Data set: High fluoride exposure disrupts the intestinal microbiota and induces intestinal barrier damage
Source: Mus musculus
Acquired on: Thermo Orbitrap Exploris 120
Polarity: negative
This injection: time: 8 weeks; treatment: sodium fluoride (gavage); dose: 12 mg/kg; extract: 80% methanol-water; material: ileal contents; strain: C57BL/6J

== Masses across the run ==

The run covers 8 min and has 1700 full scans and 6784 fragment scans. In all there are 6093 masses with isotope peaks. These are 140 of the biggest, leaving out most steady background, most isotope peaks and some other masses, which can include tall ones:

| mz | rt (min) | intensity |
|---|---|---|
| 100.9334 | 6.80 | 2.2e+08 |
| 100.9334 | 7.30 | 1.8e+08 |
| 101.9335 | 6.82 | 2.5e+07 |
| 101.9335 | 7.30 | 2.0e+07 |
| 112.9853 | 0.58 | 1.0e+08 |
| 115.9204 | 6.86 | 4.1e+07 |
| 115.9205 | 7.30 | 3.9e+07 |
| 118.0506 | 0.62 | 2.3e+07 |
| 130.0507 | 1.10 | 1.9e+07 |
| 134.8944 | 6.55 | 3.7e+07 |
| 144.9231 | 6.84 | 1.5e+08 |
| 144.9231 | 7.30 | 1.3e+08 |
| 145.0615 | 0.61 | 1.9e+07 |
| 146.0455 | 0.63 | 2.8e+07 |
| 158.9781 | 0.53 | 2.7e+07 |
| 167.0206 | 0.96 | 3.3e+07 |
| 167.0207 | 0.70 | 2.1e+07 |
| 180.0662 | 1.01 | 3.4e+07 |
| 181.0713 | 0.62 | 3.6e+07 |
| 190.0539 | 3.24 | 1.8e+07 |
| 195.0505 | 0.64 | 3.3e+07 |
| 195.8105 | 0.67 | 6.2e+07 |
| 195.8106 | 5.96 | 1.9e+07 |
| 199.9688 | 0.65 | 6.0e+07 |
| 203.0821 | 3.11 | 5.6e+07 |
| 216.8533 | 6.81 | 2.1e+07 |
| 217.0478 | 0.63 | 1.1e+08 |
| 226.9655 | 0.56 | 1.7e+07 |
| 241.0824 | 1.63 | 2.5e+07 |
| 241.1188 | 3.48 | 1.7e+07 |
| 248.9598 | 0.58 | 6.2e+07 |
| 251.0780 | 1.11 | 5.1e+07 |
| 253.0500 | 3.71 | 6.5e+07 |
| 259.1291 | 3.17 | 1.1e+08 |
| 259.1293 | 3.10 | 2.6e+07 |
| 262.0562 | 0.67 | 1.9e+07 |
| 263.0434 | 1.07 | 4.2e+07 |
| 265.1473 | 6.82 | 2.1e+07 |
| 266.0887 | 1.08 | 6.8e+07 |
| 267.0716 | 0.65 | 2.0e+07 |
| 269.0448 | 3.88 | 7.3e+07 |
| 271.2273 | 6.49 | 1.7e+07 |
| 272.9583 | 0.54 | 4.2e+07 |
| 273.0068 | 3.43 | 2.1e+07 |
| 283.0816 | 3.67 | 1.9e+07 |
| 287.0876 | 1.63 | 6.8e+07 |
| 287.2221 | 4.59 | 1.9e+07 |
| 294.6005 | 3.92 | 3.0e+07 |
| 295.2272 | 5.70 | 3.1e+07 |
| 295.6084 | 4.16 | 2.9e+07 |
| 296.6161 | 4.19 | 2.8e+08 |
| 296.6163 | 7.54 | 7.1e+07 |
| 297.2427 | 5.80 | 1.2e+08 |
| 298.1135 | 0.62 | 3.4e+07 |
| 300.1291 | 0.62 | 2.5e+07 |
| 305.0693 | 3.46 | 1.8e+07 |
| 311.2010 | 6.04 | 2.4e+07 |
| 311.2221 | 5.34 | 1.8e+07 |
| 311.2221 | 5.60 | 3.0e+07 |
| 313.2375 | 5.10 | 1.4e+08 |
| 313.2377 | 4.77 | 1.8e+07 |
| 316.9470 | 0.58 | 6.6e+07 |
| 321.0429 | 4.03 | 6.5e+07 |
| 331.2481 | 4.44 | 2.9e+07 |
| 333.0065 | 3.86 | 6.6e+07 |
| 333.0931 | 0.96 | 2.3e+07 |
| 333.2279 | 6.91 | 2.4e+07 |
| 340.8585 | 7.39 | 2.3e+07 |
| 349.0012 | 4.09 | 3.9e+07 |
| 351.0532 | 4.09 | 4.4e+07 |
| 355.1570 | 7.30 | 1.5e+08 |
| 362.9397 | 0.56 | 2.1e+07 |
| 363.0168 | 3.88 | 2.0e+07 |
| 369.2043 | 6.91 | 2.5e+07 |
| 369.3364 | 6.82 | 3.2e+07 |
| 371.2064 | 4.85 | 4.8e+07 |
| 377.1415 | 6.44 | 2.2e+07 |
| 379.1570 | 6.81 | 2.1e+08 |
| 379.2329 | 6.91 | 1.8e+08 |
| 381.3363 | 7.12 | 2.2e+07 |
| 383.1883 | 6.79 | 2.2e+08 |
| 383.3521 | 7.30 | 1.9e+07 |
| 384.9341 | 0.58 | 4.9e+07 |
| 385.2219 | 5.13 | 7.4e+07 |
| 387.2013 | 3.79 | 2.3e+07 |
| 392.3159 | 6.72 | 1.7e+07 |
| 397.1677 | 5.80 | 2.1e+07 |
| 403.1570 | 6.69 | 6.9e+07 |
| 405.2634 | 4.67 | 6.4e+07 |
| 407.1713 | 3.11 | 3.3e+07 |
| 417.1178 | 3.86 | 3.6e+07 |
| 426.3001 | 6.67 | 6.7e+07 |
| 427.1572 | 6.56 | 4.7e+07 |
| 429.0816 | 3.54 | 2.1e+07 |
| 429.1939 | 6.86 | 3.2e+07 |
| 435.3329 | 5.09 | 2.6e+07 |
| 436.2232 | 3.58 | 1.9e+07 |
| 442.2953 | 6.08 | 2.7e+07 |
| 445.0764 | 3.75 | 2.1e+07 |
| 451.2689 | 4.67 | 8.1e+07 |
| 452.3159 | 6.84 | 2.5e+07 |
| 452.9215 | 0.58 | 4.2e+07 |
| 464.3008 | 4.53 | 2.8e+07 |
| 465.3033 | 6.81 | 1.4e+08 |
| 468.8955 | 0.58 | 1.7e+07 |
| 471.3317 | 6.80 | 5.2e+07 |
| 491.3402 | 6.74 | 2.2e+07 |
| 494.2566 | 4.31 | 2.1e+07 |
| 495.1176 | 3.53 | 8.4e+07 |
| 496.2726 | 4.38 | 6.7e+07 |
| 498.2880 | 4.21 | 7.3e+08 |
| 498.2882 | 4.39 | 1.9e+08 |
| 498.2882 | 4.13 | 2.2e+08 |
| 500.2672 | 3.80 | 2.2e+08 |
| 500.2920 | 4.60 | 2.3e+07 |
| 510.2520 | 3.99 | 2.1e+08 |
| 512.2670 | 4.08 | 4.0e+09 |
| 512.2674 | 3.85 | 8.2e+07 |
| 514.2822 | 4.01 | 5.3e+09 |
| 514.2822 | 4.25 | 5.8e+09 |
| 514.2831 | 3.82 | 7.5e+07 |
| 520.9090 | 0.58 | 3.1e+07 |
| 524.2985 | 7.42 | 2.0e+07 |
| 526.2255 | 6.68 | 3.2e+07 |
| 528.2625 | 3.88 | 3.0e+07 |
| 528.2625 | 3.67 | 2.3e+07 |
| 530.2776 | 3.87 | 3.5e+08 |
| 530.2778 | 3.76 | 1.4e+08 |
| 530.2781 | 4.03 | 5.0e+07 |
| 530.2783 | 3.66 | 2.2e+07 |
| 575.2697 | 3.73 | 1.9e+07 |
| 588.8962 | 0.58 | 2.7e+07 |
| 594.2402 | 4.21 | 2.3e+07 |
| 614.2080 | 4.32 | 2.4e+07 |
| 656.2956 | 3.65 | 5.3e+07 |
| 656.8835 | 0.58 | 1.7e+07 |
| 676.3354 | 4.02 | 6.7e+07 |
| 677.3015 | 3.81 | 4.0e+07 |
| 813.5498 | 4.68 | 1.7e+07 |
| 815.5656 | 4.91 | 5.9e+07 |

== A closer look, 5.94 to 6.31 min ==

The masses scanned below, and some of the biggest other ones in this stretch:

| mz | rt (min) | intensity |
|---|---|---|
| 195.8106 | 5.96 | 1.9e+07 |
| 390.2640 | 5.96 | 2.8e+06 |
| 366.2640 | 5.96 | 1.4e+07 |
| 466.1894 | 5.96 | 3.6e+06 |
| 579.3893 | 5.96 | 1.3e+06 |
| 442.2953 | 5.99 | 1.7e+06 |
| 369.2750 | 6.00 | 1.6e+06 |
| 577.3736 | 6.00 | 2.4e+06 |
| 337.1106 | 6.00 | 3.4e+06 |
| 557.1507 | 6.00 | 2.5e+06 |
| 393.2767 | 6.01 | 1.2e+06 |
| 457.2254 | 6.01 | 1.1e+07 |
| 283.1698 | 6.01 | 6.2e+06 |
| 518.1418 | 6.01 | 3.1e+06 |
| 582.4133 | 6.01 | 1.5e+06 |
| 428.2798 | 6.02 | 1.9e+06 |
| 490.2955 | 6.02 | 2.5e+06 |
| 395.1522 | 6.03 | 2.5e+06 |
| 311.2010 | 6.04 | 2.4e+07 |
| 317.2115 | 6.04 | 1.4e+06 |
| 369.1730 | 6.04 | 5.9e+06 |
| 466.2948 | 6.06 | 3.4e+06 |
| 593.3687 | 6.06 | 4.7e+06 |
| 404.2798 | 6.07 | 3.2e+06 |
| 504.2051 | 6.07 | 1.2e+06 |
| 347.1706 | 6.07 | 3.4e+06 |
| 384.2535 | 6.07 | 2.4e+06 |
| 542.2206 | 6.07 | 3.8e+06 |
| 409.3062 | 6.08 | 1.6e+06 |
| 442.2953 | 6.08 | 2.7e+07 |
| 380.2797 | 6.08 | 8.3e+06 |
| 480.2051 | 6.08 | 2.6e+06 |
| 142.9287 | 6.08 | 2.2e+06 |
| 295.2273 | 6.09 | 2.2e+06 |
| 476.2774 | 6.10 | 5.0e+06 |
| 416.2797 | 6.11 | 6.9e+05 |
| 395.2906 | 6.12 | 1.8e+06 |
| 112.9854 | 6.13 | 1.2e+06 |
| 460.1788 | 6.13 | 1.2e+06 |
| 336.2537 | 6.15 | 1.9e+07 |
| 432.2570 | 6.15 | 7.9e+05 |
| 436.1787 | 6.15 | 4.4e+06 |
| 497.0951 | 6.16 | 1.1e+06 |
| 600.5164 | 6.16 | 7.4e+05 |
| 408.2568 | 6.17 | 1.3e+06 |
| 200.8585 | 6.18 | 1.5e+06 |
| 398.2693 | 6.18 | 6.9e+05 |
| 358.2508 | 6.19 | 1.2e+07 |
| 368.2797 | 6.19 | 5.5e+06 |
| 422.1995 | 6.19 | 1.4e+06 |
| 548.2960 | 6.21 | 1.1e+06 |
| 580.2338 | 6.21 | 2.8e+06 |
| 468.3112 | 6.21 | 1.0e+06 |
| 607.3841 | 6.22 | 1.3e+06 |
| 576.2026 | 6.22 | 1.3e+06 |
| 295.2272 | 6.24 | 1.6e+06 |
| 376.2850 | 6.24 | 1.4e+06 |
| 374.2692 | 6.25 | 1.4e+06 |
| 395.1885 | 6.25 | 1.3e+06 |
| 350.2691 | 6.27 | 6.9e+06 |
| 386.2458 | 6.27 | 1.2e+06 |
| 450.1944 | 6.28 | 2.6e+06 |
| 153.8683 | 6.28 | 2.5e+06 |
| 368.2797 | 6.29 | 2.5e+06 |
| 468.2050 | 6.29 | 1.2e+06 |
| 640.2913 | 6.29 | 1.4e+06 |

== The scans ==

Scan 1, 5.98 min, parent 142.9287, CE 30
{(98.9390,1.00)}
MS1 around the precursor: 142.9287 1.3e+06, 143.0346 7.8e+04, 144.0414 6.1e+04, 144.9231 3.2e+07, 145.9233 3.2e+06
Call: Likely inorganic or metal-containing ion.

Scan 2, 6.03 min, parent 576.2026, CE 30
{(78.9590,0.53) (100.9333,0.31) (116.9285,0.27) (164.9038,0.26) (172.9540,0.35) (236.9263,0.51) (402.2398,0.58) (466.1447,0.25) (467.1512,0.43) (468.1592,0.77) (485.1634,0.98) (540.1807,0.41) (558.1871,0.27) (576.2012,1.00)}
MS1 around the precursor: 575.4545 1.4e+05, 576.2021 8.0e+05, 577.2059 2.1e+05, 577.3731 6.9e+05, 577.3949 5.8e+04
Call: Mass differences fit 2 H2O to 540.1807. Formula candidates: C25H39NO10PS- 0.08.

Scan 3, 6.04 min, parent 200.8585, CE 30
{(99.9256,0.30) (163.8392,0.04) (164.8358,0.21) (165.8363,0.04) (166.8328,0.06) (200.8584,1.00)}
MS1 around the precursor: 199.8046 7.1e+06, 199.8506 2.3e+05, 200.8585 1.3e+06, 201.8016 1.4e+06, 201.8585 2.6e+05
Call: Likely inorganic or metal-containing ion.

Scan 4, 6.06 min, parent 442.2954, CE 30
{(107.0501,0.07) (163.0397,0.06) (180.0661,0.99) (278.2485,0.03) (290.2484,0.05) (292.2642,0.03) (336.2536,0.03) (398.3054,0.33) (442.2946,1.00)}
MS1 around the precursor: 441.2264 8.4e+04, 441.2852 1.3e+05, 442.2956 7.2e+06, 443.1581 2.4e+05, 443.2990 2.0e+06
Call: The ion is C27H40NO4-. Likely class: Carboxylic acids and derivatives.
Assigned peaks:
- 107.0501 = C7H7O-
- 163.0397 = C9H7O3-
- 180.0661 = C9H10NO3-
- 290.2484 = C19H32NO- (loss of C8H8O3)
- 398.3054 = C26H40NO2- (loss of CO2)
- 442.2946 = precursor

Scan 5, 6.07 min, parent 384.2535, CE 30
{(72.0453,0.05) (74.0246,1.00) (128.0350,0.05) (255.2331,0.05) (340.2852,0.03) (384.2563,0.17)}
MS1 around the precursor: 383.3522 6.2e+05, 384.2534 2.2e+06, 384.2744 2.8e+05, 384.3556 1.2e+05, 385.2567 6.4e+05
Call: The ion is C24H34NO3-. Likely class: Carboxylic acids and derivatives.
Assigned peaks:
- 72.0453 = C3H6NO-
- 74.0246 = C2H4NO2-
- 128.0350 = C5H6NO3-
- 384.2563 = precursor

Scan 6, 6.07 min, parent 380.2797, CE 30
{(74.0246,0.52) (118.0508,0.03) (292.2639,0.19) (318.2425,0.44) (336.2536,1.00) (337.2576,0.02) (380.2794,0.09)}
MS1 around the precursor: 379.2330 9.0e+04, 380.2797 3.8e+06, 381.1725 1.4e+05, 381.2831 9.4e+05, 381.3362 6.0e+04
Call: The ion is C22H38NO4-. Likely class: Carboxylic acids and derivatives. May be an in-source fragment.
Assigned peaks:
- 74.0246 = C2H4NO2-
- 292.2639 = C19H34NO- (loss of C3H4O3)
- 318.2425 = C20H32NO2- (loss of C2H6O2)
- 336.2536 = C20H34NO3- (loss of C2H4O)
- 380.2794 = precursor

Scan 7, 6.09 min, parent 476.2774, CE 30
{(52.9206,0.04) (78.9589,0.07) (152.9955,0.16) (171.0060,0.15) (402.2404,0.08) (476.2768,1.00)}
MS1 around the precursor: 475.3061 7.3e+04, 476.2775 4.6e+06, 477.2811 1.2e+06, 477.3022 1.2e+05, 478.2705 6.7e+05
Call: The ion is C23H43NO7P-. Likely class: Glycerophospholipids.
Assigned peaks:
- 78.9589 = O3P-
- 152.9955 = C3H6O5P-
- 171.0060 = C3H8O6P-
- 402.2404 = C20H37NO5P- (loss of C3H6O2)
- 476.2768 = precursor

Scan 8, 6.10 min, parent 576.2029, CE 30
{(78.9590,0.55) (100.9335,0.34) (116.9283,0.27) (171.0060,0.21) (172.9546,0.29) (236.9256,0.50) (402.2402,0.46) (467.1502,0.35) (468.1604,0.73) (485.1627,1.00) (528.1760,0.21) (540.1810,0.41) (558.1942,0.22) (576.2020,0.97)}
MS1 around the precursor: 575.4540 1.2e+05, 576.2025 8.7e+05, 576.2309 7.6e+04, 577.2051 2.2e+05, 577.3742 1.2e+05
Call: Mass differences fit 2 H2O to 540.1810.

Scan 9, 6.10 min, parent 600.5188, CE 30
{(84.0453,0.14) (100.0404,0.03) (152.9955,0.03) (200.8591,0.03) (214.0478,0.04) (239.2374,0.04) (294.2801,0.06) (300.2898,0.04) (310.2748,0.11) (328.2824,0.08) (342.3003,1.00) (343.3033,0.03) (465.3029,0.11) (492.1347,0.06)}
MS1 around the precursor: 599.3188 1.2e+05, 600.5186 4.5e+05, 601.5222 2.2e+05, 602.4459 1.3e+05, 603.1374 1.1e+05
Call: Tentative composition C35H70NO6-. Likely class: Sphingolipids.
Assigned peaks:
- 84.0453 = C4H6NO-
- 239.2374 = C16H31O-
- 294.2801 = C19H36NO-
- 300.2898 = C18H38NO2-
- 310.2748 = C19H36NO2-
- 342.3003 = C20H40NO3-

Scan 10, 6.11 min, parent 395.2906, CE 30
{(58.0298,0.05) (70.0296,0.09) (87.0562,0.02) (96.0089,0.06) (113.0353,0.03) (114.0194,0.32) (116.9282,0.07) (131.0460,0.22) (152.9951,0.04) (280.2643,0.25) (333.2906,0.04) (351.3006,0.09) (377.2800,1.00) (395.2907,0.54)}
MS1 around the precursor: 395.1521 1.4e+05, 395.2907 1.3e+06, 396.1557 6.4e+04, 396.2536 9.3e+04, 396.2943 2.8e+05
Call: The ion is C22H39N2O4-. Likely class: Carboxylic acids and derivatives.
Assigned peaks:
- 58.0298 = C2H4NO-
- 70.0296 = C3H4NO-
- 96.0089 = C4H2NO2-
- 114.0194 = C4H4NO3-
- 131.0460 = C4H7N2O3-
- 280.2643 = C18H34NO- (loss of C4H5NO3)
- 333.2906 = C21H37N2O- (loss of CH2O3)
- 351.3006 = C21H39N2O2- (loss of CO2)
- 377.2800 = C22H37N2O3- (loss of H2O)
- 395.2907 = precursor

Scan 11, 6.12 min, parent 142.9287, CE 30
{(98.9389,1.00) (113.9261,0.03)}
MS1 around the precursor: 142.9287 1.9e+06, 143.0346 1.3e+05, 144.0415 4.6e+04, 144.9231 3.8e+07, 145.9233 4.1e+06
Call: Likely inorganic or metal-containing ion. A better scan would help confirm this.

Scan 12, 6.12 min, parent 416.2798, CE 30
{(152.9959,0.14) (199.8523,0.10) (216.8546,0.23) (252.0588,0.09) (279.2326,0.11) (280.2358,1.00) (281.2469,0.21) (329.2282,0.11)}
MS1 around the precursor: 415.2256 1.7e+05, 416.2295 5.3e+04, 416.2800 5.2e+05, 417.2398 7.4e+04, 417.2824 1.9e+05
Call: The ion is C25H38NO4-. A better scan would help confirm this. Some main peaks are unassigned, so the spectrum may be mixed.

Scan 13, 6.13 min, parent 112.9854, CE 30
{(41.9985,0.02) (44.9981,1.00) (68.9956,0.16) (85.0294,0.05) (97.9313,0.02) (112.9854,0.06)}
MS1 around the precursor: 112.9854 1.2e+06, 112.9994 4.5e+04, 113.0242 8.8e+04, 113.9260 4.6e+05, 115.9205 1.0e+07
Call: The ion is C2F3O2-. Some main peaks are unassigned, so the spectrum may be mixed.

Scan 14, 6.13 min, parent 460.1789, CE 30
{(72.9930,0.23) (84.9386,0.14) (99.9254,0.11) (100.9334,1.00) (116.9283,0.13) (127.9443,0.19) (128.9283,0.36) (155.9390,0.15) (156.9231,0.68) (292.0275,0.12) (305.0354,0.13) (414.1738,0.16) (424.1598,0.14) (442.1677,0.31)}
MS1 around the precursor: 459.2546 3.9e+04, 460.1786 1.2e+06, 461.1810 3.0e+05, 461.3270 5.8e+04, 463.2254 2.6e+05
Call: Mass differences fit H2O to 442.1677, CH2O2 to 414.1738.

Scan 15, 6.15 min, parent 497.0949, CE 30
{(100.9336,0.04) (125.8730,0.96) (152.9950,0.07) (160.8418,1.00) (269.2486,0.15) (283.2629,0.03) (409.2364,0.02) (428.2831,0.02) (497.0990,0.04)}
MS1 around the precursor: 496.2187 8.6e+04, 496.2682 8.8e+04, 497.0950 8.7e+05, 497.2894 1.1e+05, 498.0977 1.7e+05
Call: Likely inorganic or metal-containing ion.

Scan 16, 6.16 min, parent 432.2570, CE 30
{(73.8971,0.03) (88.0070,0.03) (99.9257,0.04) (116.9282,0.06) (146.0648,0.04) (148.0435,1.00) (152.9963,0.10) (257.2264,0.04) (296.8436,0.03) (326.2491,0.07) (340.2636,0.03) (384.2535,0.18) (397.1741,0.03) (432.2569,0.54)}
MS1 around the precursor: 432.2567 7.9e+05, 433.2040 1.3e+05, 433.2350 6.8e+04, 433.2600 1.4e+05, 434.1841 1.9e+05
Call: C25H38NO3S-; most likely C25H39NO3S as [M-H]-. No structure assigned. Likely class: Carboxylic acids and derivatives.
Assigned peaks:
- 148.0435 = C5H10NO2S-
- 257.2264 = C19H29- (loss of C6H9NO3S)
- 326.2491 = C22H32NO- (loss of C3H6O2S)
- 384.2535 = C24H34NO3- (loss of CH4S)
- 432.2569 = precursor

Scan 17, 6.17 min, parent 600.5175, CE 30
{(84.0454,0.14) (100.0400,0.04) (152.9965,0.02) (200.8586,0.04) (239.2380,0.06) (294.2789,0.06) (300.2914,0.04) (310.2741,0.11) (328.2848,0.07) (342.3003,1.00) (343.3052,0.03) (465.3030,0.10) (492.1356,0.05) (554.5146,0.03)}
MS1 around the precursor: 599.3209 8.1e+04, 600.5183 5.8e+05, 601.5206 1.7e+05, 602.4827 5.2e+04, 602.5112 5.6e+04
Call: Tentative composition C35H70NO6-. Likely class: Sphingolipids.
Assigned peaks:
- 84.0454 = C4H6NO-
- 239.2380 = C16H31O-
- 294.2789 = C19H36NO-
- 310.2741 = C19H36NO2-
- 328.2848 = C19H38NO3-
- 342.3003 = C20H40NO3-

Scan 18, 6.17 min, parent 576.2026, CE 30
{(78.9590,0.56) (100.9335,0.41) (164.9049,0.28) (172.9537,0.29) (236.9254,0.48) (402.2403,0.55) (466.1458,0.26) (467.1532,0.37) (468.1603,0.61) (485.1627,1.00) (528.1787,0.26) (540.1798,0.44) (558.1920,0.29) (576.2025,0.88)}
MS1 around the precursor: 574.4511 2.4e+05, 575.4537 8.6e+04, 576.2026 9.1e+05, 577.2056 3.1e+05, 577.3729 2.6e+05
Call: Mass differences fit H2O to 558.1920. Formula candidates: C25H39NO10PS- 0.10.

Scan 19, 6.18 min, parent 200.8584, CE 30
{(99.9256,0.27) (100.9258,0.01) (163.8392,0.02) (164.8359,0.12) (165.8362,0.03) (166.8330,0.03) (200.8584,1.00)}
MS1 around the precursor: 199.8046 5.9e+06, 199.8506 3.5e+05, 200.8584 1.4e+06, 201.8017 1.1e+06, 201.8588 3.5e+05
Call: Likely inorganic or metal-containing ion.

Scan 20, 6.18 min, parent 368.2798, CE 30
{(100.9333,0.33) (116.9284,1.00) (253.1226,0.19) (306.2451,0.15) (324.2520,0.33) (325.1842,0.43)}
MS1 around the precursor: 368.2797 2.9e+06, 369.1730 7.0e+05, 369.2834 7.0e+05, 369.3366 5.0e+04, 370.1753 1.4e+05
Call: Tentative composition C21H38NO4-. A better scan would help confirm this. Some main peaks are unassigned, so the spectrum may be mixed.

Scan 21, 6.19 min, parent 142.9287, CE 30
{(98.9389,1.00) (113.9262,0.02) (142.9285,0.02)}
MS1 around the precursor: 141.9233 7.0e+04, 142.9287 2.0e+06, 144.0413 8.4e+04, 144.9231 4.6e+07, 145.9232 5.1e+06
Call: Likely inorganic or metal-containing ion. A better scan would help confirm this.

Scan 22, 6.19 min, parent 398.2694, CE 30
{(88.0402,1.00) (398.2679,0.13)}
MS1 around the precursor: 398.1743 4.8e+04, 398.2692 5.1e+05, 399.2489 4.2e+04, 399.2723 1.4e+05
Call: C25H36NO3-; most likely C25H37NO3 as [M-H]-. No structure assigned. Likely class: Carboxylic acids and derivatives.
Assigned peaks:
- 88.0402 = C3H6NO2-
- 398.2679 = precursor

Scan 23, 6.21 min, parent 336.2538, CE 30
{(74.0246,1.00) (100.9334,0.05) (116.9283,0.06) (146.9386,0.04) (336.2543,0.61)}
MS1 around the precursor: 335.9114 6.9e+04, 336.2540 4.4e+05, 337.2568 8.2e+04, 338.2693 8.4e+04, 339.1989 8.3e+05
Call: A weak lead: FA 18:2 amide of glycine, C20H35NO3, [M-H]-.
Assigned peaks:
- 74.0246 = C2H4NO2-
- 336.2543 = precursor

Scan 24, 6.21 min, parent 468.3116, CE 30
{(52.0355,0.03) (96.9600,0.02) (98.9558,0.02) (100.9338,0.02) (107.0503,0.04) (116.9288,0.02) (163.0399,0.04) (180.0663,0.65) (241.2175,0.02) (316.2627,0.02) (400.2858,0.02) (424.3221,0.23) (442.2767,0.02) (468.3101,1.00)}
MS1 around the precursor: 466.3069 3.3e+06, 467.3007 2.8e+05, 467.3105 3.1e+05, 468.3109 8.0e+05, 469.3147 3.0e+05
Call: C29H42NO4-; most likely C29H43NO4 as [M-H]-. No structure assigned. Likely class: Carboxylic acids and derivatives.
Assigned peaks:
- 107.0503 = C7H7O-
- 163.0399 = C9H7O3-
- 180.0663 = C9H10NO3-
- 424.3221 = C28H42NO2- (loss of CO2)
- 468.3101 = precursor

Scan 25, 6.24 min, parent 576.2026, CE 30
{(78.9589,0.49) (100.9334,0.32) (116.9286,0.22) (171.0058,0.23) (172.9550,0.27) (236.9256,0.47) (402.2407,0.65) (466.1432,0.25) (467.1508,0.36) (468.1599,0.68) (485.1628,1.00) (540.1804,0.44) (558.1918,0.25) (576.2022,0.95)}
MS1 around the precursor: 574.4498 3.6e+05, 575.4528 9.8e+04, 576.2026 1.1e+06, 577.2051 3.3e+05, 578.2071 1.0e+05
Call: Mass differences fit H2O to 558.1918, 2 H2O to 540.1804. Formula candidates: C25H39NO10PS- 0.14.

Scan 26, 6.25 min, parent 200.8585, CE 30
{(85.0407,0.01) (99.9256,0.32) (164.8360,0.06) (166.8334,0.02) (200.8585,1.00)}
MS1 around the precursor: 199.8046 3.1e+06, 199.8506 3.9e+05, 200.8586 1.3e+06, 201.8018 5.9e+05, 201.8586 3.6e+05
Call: Likely inorganic or metal-containing ion.

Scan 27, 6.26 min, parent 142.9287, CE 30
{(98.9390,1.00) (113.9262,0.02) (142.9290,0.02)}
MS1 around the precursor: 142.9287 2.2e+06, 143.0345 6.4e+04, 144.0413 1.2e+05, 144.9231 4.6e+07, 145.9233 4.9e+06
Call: Likely inorganic or metal-containing ion. A better scan would help confirm this.

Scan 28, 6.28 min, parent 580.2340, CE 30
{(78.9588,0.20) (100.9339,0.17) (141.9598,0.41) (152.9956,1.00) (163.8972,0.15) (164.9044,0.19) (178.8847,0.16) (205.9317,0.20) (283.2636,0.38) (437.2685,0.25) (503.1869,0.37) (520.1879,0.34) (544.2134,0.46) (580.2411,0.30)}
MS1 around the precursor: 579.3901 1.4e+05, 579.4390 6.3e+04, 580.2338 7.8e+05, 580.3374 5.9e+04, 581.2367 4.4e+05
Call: Mass differences fit 2 H2O to 544.2134.

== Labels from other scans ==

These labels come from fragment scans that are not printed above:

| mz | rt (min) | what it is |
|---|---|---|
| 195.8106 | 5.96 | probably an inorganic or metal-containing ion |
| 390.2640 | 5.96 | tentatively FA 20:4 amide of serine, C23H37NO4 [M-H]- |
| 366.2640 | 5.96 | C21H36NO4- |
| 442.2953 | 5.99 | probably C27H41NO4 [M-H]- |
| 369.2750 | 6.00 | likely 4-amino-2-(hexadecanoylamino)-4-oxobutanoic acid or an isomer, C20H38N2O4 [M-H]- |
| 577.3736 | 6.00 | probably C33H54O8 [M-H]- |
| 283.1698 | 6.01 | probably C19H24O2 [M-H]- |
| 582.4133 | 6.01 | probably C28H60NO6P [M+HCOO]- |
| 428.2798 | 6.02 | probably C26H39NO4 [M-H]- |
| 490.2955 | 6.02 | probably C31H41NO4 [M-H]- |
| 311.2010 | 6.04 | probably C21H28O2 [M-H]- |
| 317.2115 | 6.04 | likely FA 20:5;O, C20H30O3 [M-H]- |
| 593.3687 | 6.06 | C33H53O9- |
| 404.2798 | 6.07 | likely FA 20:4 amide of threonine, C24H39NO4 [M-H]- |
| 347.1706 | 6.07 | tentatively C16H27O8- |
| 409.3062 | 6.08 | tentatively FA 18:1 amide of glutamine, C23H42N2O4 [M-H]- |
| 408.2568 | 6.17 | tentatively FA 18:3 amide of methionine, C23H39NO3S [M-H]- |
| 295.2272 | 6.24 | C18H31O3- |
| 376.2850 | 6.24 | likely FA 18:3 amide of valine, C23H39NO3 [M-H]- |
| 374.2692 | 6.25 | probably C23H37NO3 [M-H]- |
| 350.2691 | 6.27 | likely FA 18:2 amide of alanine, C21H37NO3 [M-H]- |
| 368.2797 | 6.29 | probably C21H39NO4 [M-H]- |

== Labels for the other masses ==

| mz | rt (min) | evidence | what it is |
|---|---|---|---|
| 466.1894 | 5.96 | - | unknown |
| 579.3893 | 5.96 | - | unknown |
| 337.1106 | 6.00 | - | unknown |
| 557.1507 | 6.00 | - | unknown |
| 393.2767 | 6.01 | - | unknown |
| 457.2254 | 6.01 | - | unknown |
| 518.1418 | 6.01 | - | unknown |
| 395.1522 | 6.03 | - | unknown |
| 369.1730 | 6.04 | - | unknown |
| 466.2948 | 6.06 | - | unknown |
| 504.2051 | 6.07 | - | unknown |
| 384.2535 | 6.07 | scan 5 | C24H34NO3- |
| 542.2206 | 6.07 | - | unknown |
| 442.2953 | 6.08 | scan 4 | C27H40NO4- |
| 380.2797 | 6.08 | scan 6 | C22H38NO4- |
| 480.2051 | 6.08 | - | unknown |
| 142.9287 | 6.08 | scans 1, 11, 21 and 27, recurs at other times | probably an inorganic or metal-containing ion (perhaps background, or a peak's tail) |
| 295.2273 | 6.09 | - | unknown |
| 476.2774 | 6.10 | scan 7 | C23H43NO7P- |
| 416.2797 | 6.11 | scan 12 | probably C25H38NO4- (the spectrum may be mixed) |
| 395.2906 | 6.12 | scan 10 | C22H39N2O4- |
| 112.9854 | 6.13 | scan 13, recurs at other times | probably C2F3O2- (the spectrum may be mixed) (perhaps background, or a peak's tail) |
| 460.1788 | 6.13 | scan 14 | unknown |
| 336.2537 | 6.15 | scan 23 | tentatively FA 18:2 amide of glycine, C20H35NO3 [M-H]- |
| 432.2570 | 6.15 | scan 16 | probably C25H39NO3S [M-H]- |
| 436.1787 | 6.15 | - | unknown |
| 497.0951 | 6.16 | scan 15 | probably an inorganic or metal-containing ion |
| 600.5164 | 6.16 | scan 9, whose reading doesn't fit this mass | unknown |
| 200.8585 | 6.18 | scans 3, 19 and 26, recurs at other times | probably an inorganic or metal-containing ion (perhaps background, or a peak's tail) |
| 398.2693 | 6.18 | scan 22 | probably C25H37NO3 [M-H]- |
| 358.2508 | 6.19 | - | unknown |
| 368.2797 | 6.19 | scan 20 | tentatively C21H38NO4- (the spectrum may be mixed) |
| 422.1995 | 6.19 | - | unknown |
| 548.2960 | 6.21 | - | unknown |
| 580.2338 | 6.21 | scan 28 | unknown |
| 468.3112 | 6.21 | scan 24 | probably C29H43NO4 [M-H]- |
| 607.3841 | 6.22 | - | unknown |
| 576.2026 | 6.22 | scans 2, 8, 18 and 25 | unknown |
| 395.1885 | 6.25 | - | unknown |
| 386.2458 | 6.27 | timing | probably [M+Cl]- of the molecule that gives 350.2691 (likely FA 18:2 amide of alanine) |
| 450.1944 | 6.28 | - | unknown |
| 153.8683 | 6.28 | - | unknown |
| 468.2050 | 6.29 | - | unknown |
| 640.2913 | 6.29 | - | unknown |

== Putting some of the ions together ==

- At 6.27 min, 2 masses probably come from one molecule, likely FA 18:2 amide of alanine (C21H37NO3): 350.2691 [M-H]- and 386.2458 [M+Cl]-.